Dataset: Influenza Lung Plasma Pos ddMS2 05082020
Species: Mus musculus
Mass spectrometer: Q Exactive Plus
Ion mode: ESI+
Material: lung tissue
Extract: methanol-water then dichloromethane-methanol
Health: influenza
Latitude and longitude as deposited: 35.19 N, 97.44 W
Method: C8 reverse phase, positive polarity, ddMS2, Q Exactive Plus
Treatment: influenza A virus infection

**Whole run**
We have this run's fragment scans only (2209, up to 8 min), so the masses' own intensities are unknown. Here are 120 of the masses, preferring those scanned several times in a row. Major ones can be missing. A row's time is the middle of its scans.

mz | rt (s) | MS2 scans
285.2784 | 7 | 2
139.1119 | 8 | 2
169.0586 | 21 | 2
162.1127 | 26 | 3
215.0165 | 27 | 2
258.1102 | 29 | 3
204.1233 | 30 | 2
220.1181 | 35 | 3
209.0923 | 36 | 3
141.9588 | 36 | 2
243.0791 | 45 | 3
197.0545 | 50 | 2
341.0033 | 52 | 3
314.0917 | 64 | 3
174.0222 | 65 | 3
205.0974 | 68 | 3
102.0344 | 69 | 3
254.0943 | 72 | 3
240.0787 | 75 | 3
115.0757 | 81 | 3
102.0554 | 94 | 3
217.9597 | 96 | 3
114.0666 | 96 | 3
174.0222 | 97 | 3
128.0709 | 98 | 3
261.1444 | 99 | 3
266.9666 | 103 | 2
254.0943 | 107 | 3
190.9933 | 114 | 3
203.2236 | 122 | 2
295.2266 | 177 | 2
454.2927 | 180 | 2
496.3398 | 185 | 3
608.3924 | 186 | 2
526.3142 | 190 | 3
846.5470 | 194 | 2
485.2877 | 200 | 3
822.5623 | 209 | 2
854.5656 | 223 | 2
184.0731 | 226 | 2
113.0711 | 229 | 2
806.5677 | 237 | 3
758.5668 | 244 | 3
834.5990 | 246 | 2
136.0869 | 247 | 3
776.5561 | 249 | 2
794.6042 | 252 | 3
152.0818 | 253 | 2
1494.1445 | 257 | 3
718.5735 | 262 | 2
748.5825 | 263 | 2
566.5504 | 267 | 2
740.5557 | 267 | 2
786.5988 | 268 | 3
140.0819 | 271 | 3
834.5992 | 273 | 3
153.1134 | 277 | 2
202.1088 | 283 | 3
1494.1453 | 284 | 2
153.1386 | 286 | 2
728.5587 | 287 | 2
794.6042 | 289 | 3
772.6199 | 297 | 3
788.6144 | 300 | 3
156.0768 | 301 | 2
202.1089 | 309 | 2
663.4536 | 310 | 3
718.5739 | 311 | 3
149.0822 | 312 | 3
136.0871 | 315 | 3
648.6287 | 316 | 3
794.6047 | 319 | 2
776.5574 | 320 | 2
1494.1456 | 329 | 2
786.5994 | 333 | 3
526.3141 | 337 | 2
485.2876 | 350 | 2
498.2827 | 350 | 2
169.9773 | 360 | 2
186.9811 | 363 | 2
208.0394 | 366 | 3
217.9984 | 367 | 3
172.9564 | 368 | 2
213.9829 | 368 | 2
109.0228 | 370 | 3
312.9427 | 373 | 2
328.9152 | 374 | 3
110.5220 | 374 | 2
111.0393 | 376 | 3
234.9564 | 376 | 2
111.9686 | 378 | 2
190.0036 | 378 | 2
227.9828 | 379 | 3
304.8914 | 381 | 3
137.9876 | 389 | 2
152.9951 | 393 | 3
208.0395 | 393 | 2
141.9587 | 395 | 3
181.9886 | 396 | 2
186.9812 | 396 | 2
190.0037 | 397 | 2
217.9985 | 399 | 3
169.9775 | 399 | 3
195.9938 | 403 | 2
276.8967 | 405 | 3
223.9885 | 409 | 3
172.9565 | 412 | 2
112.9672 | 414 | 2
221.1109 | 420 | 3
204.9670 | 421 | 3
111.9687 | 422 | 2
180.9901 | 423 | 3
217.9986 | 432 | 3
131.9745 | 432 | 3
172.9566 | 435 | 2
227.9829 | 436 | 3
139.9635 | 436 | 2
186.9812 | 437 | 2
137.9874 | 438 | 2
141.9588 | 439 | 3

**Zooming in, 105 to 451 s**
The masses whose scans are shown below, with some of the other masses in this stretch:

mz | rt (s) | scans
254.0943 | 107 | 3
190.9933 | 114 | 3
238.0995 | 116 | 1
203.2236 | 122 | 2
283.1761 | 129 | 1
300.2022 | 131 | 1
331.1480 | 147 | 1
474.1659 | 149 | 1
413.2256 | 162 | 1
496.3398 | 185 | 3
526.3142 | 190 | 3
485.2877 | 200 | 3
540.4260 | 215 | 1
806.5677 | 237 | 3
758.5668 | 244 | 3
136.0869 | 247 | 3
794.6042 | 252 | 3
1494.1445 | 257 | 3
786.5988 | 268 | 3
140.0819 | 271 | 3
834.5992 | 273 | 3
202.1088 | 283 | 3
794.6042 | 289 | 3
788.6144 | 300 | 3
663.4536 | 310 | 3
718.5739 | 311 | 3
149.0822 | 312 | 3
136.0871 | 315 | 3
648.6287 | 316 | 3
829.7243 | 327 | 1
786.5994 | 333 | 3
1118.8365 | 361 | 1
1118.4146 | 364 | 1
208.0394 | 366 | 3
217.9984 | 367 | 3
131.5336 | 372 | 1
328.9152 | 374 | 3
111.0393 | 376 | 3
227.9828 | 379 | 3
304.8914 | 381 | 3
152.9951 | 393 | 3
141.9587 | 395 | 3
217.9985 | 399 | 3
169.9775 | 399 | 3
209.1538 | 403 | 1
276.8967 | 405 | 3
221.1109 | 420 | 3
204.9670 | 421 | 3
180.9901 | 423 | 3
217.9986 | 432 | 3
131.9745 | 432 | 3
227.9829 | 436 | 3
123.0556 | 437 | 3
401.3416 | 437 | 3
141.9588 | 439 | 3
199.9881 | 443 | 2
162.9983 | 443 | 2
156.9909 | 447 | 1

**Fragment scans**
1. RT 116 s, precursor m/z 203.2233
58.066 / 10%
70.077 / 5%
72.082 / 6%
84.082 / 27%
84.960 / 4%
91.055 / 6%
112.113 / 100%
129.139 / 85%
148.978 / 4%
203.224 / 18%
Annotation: C10H26N4, seen as [M+H]+. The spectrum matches Spermine, NCCCNCCCCNCCCN (MSI level 2). Regioisomers cannot be ruled out by MS2. Class: Organic nitrogen compounds > Organonitrogen compounds.
Peak assignments: 58.066 C3H8N+ (loss of C7H19N3) | 72.082 C4H10N+ (loss of C6H17N3) | 84.082 C5H10N+ | 129.139 C7H17N2+ (*CCCCNCCCN) | 203.224 precursor

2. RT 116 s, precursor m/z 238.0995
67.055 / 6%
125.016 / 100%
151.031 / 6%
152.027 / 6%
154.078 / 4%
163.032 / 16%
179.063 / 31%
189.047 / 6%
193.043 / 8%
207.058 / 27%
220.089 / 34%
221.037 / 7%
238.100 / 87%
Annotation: C13H16ClNO, seen as [M+H]+. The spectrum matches Ketamine, c1(Cl)ccccc1C1(NC)CCCCC1=O (MSI level 2). Regioisomers cannot be ruled out by MS2. Compound class: Benzenoids / Benzene and substituted derivatives.
Peak assignments: 67.055 C5H7+ (loss of C8H10ClNO) | 125.016 C7H6Cl+ chlorobenzyl | 151.031 C9H8Cl+ (loss of C4H9NO) | 152.027 C8H7ClN+ (loss of C5H10O) | 163.032 C10H8Cl+ (loss of C3H9NO) | 179.063 C11H12Cl+ (loss of C2H5NO) | 189.047 C12H10Cl+ | 207.058 C12H12ClO+ (loss of CH5N) | 220.089 C13H15ClN+ (loss of H2O) | 238.100 precursor

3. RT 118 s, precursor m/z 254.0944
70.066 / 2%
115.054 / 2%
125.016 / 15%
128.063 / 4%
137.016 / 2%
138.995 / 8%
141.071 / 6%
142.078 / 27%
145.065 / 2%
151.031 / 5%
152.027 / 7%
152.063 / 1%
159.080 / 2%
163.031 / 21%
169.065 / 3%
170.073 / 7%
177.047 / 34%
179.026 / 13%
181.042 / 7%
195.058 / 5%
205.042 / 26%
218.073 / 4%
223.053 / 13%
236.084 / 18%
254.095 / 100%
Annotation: Likely formula C13H16ClNO2 ([M+H]+, ion C13H17ClNO2+).
Peak assignments: 70.066 C4H8N+ (loss of C9H9ClO2) | 115.054 C9H7+ (loss of C4H10ClNO2) | 125.016 C7H6Cl+ (loss of C6H11NO2) | 128.063 C10H8+• | 137.016 C8H6Cl+ (loss of C5H11NO2) | 138.995 C7H4ClO+ (loss of C6H13NO) | 141.071 C11H9+ | 142.078 C11H10+• | 145.065 C10H9O+ (loss of C3H8ClNO) | 151.031 C9H8Cl+ (loss of C4H9NO2) | 152.027 C8H7ClN+ (loss of C5H10O2) | 159.080 C11H11O+ (loss of C2H6ClNO) | 163.031 C10H8Cl+ (loss of C3H9NO2) | 170.073 C12H10O+• | 177.047 C11H10Cl+ (loss of C2H7NO2) | 179.026 C10H8ClO+ (loss of C3H9NO) | 181.042 C10H10ClO+ (loss of C3H7NO) | 195.058 C11H12ClO+ (loss of C2H5NO) | 205.042 C12H10ClO+ | 223.053 C12H12ClO2+ (loss of CH5N) | 236.084 C13H15ClNO+ (loss of H2O) | 254.095 precursor
Ranked candidates for C13H16ClNO2 [M+H]+: 29% Cyclohexanone, 2-(2-chlorophenyl)-6-hydroxy-2-(methylamino), CNC1(c2ccccc2Cl)CCCC(O)C1=O | 18% CNC1(c2ccccc2Cl)CCC(O)CC1=O | 13% 4-Hydroxyketamine, CNC1(c2ccccc2Cl)CC(O)CCC1=O | 40% none of these

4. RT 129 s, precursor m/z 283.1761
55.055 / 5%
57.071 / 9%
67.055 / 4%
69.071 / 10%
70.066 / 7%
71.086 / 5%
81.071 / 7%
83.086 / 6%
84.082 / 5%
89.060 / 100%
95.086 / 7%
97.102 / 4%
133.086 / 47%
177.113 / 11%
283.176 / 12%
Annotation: C12H26O7, [M+H]+: Hexaethylene glycol or an isomer (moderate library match). OCCOCCOCCOCCOCCOCCO. Class: Organic oxygen compounds > Organooxygen compounds.
Peak assignments: 89.060 C4H9O2+ (loss of C8H18O5) | 133.086 C6H13O3+ (loss of C6H14O4) | 177.113 C8H17O4+ (loss of C4H10O3) | 283.176 precursor

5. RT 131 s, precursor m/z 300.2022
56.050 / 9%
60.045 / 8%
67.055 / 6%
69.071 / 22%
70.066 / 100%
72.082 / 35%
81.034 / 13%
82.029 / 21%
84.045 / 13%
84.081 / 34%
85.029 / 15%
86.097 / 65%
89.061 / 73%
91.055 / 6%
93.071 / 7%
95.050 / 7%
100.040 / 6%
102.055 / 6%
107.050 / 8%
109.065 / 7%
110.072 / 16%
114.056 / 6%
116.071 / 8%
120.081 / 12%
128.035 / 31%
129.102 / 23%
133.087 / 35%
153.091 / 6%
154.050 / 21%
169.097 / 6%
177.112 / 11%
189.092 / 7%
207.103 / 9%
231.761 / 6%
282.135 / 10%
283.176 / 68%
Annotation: Comes out with scan 4, and the two masses fit one molecule, C12H26O7, as [M+H]+ there and [M+NH4]+ here. The ion is then C12H30NO7+.
Peak assignments: 67.055 C5H7+ | 69.071 C5H9+ | 81.034 C5H5O+ | 85.029 C4H5O2+ | 89.061 C4H9O2+ | 91.055 C7H7+ | 93.071 C7H9+ | 95.050 C6H7O+ | 107.050 C7H7O+ | 109.065 C7H9O+ | 133.087 C6H13O3+ | 153.091 C9H13O2+ | 283.176 C12H27O7+ (loss of NH3)

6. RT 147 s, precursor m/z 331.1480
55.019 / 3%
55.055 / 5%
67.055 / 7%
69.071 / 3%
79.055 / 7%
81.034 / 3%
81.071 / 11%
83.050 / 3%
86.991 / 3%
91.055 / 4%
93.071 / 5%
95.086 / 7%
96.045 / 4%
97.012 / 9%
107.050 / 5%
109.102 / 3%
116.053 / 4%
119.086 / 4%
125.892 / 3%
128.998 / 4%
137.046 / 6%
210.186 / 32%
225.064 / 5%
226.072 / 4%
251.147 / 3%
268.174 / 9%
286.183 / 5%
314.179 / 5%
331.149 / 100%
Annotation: By mass alone: 119.086 C9H11+, 109.102 C8H13+, 107.050 C7H7O+, 96.045 C5H6NO+, 95.086 C7H11+, 93.071 C7H9+, 91.055 C7H7+, 83.050 C5H7O+, 81.071 C6H9+, 81.034 C5H5O+, 79.055 C6H7+, 69.071 C5H9+, 67.055 C5H7+, 55.055 C4H7+, 55.019 C3H3O+. No confident formula. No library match.

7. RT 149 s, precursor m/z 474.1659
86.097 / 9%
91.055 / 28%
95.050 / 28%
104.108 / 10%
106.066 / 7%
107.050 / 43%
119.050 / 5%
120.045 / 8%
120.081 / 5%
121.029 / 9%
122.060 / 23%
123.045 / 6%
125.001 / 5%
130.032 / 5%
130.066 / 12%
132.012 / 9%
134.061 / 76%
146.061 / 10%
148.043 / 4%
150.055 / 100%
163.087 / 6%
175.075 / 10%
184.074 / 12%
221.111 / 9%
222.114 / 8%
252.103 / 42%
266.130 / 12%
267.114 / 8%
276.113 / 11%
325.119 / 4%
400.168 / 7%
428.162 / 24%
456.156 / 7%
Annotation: Tentative composition C26H24N3O6+.
Peak assignments: 86.097 C5H12N+ | 91.055 C7H7+ | 95.050 C6H7O+ | 106.066 C7H8N+ | 107.050 C7H7O+ | 119.050 C8H7O+ | 120.045 C7H6NO+ | 120.081 C8H10N+ | 121.029 C7H5O2+ | 122.060 C7H8NO+ | 123.045 C7H7O2+ | 130.066 C9H8N+ | 134.061 C8H8NO+ | 146.061 C9H8NO+ | 150.055 C8H8NO2+ | 163.087 C9H11N2O+ | 175.075 C9H9N3O+• | 222.114 C12H16NO3+ | 252.103 C16H14NO2+ | 266.130 C16H16N3O+ | 267.114 C16H15N2O2+ | 276.113 C14H16N2O4+• | 325.119 C18H17N2O4+ (loss of C8H7NO2) | 400.168 C24H22N3O3+ (loss of C2H2O3) | 428.162 C25H22N3O4+ (loss of CH2O2) | 456.156 C26H22N3O5+ (loss of H2O)

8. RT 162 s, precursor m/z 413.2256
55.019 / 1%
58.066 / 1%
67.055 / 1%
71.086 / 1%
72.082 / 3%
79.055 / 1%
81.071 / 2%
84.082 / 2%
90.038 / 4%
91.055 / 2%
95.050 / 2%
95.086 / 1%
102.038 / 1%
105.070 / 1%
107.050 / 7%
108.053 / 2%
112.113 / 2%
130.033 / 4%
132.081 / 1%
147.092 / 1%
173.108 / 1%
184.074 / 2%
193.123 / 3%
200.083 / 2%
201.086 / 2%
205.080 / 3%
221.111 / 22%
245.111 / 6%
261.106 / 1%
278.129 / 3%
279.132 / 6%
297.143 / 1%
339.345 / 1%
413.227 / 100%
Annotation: By mass alone: 112.113 C7H14N+, 107.050 C7H7O+, 95.086 C7H11+, 95.050 C6H7O+, 91.055 C7H7+, 84.082 C5H10N+, 81.071 C6H9+, 79.055 C6H7+, 72.082 C4H10N+, 71.086 C5H11+, 67.055 C5H7+. No confident formula. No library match.

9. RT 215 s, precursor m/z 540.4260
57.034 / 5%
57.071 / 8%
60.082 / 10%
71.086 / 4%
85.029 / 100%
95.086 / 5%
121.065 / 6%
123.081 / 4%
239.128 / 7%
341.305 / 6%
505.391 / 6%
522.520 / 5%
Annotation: Tentative composition C31H58NO6+.
Peak assignments: 57.034 C3H5O+ | 57.071 C4H9+ | 60.082 C3H10N+ | 71.086 C5H11+ | 85.029 C4H5O2+ | 95.086 C7H11+ | 121.065 C8H9O+ | 123.081 C8H11O+ | 505.391 C31H53O5+ (loss of H2O + NH3)

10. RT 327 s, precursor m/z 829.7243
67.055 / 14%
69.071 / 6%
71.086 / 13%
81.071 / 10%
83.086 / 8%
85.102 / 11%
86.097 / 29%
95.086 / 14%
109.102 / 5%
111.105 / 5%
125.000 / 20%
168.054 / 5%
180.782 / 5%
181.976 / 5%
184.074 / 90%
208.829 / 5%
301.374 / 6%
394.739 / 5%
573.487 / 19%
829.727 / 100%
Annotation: By mass alone: 109.102 C8H13+, 95.086 C7H11+, 86.097 C5H12N+, 85.102 C6H13+, 83.086 C6H11+, 81.071 C6H9+, 71.086 C5H11+, 69.071 C5H9+, 67.055 C5H7+. No confident formula. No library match.

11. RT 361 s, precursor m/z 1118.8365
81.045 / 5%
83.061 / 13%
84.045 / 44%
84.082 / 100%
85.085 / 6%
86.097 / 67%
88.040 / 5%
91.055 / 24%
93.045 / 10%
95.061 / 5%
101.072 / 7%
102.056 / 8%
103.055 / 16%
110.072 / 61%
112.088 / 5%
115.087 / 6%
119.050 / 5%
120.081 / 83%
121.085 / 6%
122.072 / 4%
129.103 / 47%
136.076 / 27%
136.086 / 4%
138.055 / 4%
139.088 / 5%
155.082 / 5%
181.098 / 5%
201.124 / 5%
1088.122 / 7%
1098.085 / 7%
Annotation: By mass alone: 120.081 C8H10N+, 115.087 C5H11N2O+, 112.088 C5H10N3+, 110.072 C5H8N3+, 103.055 C8H7+, 102.056 C4H8NO2+, 101.072 C4H9N2O+, 95.061 C5H7N2+, 93.045 C5H5N2+, 91.055 C7H7+, 86.097 C5H12N+, 84.082 C5H10N+, 84.045 C4H6NO+, 83.061 C4H7N2+. No confident formula. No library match.

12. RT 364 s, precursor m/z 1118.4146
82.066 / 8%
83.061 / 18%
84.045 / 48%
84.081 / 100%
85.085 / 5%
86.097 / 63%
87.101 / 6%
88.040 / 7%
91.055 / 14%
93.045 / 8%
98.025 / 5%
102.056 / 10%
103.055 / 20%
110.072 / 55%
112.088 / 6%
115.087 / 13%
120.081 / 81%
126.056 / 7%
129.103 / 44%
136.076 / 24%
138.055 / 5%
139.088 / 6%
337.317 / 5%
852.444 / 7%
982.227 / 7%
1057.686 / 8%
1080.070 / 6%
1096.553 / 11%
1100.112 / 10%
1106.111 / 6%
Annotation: By mass alone: 139.088 C7H11N2O+, 129.103 C6H13N2O+, 126.056 C6H8NO2+, 120.081 C8H10N+, 115.087 C5H11N2O+, 110.072 C5H8N3+, 103.055 C8H7+, 102.056 C4H8NO2+, 93.045 C5H5N2+, 91.055 C7H7+, 88.040 C3H6NO2+, 86.097 C5H12N+, 84.081 C5H10N+, 84.045 C4H6NO+, 83.061 C4H7N2+, 82.066 C5H8N+. No confident formula. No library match.

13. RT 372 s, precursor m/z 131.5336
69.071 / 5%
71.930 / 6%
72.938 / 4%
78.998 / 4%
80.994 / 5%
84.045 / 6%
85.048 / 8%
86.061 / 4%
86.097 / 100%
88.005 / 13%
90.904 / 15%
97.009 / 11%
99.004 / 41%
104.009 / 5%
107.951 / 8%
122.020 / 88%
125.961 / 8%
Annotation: No confident formula. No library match.

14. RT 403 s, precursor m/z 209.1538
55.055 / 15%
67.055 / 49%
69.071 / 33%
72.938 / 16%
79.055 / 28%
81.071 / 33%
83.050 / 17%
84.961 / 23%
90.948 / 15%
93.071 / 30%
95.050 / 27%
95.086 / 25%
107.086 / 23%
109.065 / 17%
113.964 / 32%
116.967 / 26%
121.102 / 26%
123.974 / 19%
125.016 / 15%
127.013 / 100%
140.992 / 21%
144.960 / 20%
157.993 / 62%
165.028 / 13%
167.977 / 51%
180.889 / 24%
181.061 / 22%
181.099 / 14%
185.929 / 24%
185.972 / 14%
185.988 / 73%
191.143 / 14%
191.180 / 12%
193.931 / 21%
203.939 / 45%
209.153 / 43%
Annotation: Tentative composition C13H21O2+. This scan alone may not settle the call. Some main peaks are unassigned, so the spectrum may be mixed.

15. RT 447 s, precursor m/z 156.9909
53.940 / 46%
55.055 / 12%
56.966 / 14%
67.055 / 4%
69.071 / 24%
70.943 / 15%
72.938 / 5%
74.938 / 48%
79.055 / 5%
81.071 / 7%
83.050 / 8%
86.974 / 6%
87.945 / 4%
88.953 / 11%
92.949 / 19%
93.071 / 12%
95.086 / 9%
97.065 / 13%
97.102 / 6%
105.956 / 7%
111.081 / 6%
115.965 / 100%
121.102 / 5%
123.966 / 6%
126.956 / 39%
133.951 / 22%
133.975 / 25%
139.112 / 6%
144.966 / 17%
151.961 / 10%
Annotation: Likely inorganic or metal-containing ion.

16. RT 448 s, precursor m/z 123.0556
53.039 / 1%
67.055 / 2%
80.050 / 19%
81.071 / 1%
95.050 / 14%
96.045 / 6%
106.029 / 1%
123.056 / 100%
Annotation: [M+H]+ of C6H6N2O; a weak lead is Nicotinamide, NC(=O)c1cccnc1 or something close to it. Class: Pyridines and derivatives.
Peak assignments: 53.039 C4H5+ (loss of C2H2N2O) | 67.055 C5H7+ (loss of CN2O) | 80.050 C5H6N+ (loss of HNCO) | 96.045 C5H6NO+ (loss of HCN) | 106.029 C6H4NO+ (loss of NH3) | 123.056 precursor
Ranked candidates for C6H6N2O [M+H]+: 41% Nicotinamide, NC(=O)c1cccnc1 | 59% none of these

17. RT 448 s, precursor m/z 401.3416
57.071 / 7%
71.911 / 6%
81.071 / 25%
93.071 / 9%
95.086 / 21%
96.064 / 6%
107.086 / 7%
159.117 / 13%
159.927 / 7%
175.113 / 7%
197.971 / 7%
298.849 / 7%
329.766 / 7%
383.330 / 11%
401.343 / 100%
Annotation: [M+H]+ of C27H44O2; a weak lead is 7-Oxocholesterol, CC(C)CCCC(C)C1CCC2C3C(=O)C=C4CC(O)CCC4(C)C3CCC12C or something close to it. Class: Steroids and steroid derivatives.
Peak assignments: 57.071 C4H9+ | 81.071 C6H9+ | 93.071 C7H9+ | 95.086 C7H11+ | 107.086 C8H11+ | 159.117 C12H15+ | 175.113 C12H15O+ | 401.343 precursor
Ranked candidates for C27H44O2 [M+H]+: 34% 7-Oxocholesterol, CC(C)CCCC(C)C1CCC2C3C(=O)C=C4CC(O)CCC4(C)C3CCC12C | 6% CC(C)CCCC(C)C1CCC2C3C(C=O)C4(O)C=CCCC4(C)C3CCC12C | 6% 7-Dehydrocholesterol 5,6-oxide, CC(C)CCCC(C)C1CCC2C3=CC4OC45CC(O)CCC5(C)C3CCC21C | 6% 5.alpha.Cholest-7-ene-3.beta.ol-6-one, CC(C)CCCC(C)C1CCC2C3=CC(=O)C4CC(O)CCC4(C)C3CCC21C | 5% CC(C)CCCC(C)C1CCC2C3=C(C(=O)CC21C)C1(C)CCC(O)CC1CC3 | 43% none of these

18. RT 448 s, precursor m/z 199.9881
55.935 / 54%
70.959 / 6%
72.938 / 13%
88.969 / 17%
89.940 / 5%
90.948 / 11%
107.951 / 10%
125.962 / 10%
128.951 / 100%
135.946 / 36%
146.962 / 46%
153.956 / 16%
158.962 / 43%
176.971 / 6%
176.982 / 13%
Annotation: Likely inorganic or metal-containing ion.

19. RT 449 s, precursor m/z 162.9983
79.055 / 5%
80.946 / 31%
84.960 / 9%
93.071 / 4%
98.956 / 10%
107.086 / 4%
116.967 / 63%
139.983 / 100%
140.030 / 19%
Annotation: Likely inorganic or metal-containing ion. This scan alone may not settle the call.

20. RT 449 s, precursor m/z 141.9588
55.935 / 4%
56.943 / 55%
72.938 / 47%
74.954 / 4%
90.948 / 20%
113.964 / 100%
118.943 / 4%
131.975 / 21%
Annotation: Likely inorganic or metal-containing ion.

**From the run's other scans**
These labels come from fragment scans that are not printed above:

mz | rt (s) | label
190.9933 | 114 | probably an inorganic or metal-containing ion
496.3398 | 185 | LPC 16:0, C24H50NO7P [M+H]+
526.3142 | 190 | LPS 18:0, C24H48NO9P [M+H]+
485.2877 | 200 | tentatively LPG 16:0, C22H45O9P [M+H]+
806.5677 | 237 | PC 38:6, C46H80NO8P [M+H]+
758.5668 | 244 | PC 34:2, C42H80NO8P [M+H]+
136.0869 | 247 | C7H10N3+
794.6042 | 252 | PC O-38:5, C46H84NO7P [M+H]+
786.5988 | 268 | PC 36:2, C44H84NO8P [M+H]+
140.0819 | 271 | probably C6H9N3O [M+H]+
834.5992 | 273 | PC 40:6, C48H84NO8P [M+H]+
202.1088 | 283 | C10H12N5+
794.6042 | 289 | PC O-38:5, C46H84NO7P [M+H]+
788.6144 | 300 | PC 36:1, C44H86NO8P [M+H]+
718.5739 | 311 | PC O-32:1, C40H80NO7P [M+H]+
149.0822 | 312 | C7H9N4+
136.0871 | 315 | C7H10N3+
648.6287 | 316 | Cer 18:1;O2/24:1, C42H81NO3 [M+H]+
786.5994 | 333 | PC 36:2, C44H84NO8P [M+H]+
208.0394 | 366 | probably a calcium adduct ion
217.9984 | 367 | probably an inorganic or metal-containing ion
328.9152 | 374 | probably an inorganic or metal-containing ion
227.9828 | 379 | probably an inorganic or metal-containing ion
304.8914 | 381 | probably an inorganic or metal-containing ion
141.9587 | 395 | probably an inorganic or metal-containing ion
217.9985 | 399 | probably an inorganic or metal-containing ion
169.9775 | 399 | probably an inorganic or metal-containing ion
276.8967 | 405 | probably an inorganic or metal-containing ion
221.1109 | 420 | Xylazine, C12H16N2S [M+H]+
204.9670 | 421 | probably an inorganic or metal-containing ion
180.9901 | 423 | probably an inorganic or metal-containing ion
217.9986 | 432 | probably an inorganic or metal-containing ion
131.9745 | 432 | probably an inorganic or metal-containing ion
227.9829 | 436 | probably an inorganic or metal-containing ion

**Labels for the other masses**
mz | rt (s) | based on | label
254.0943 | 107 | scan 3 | probably C13H16ClNO2 [M+H]+
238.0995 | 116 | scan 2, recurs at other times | putatively Ketamine, C13H16ClNO [M+H]+ (perhaps background, or a peak's tail)
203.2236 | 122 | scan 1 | putatively Spermine, C10H26N4 [M+H]+
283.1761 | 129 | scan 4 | tentatively Hexaethylene glycol or an isomer, C12H26O7 [M+H]+, usually a lab contaminant
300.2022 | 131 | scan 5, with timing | probably [M+NH4]+ of the molecule that gives 283.1761 (tentatively Hexaethylene glycol or an isomer), usually a lab contaminant
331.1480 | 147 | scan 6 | unassigned
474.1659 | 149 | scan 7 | tentatively C26H24N3O6+
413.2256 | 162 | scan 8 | unassigned
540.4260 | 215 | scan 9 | tentatively C31H58NO6+
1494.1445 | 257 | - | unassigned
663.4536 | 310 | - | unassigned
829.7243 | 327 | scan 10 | unassigned
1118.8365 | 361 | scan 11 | unassigned
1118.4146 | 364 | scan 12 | unassigned
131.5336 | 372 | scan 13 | unassigned
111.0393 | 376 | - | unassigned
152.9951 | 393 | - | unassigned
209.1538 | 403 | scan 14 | tentatively C13H21O2+ (the spectrum may be mixed)
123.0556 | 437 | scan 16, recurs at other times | tentatively Nicotinamide or an isomer, C6H6N2O [M+H]+ (perhaps background, or a peak's tail)
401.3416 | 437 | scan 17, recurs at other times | tentatively 7-Oxocholesterol or an isomer, C27H44O2 [M+H]+ (perhaps background, or a peak's tail)
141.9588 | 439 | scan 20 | probably an inorganic or metal-containing ion
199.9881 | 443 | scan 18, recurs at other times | probably an inorganic or metal-containing ion (perhaps background, or a peak's tail)
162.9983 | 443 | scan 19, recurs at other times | probably an inorganic or metal-containing ion (perhaps background, or a peak's tail)
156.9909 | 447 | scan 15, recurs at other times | probably an inorganic or metal-containing ion (perhaps background, or a peak's tail)

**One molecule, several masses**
- At 129 s, 2 masses probably come from one molecule, tentatively Hexaethylene glycol or an isomer (C12H26O7), usually a lab contaminant: 283.1761 [M+H]+ and 300.2022 [M+NH4]+.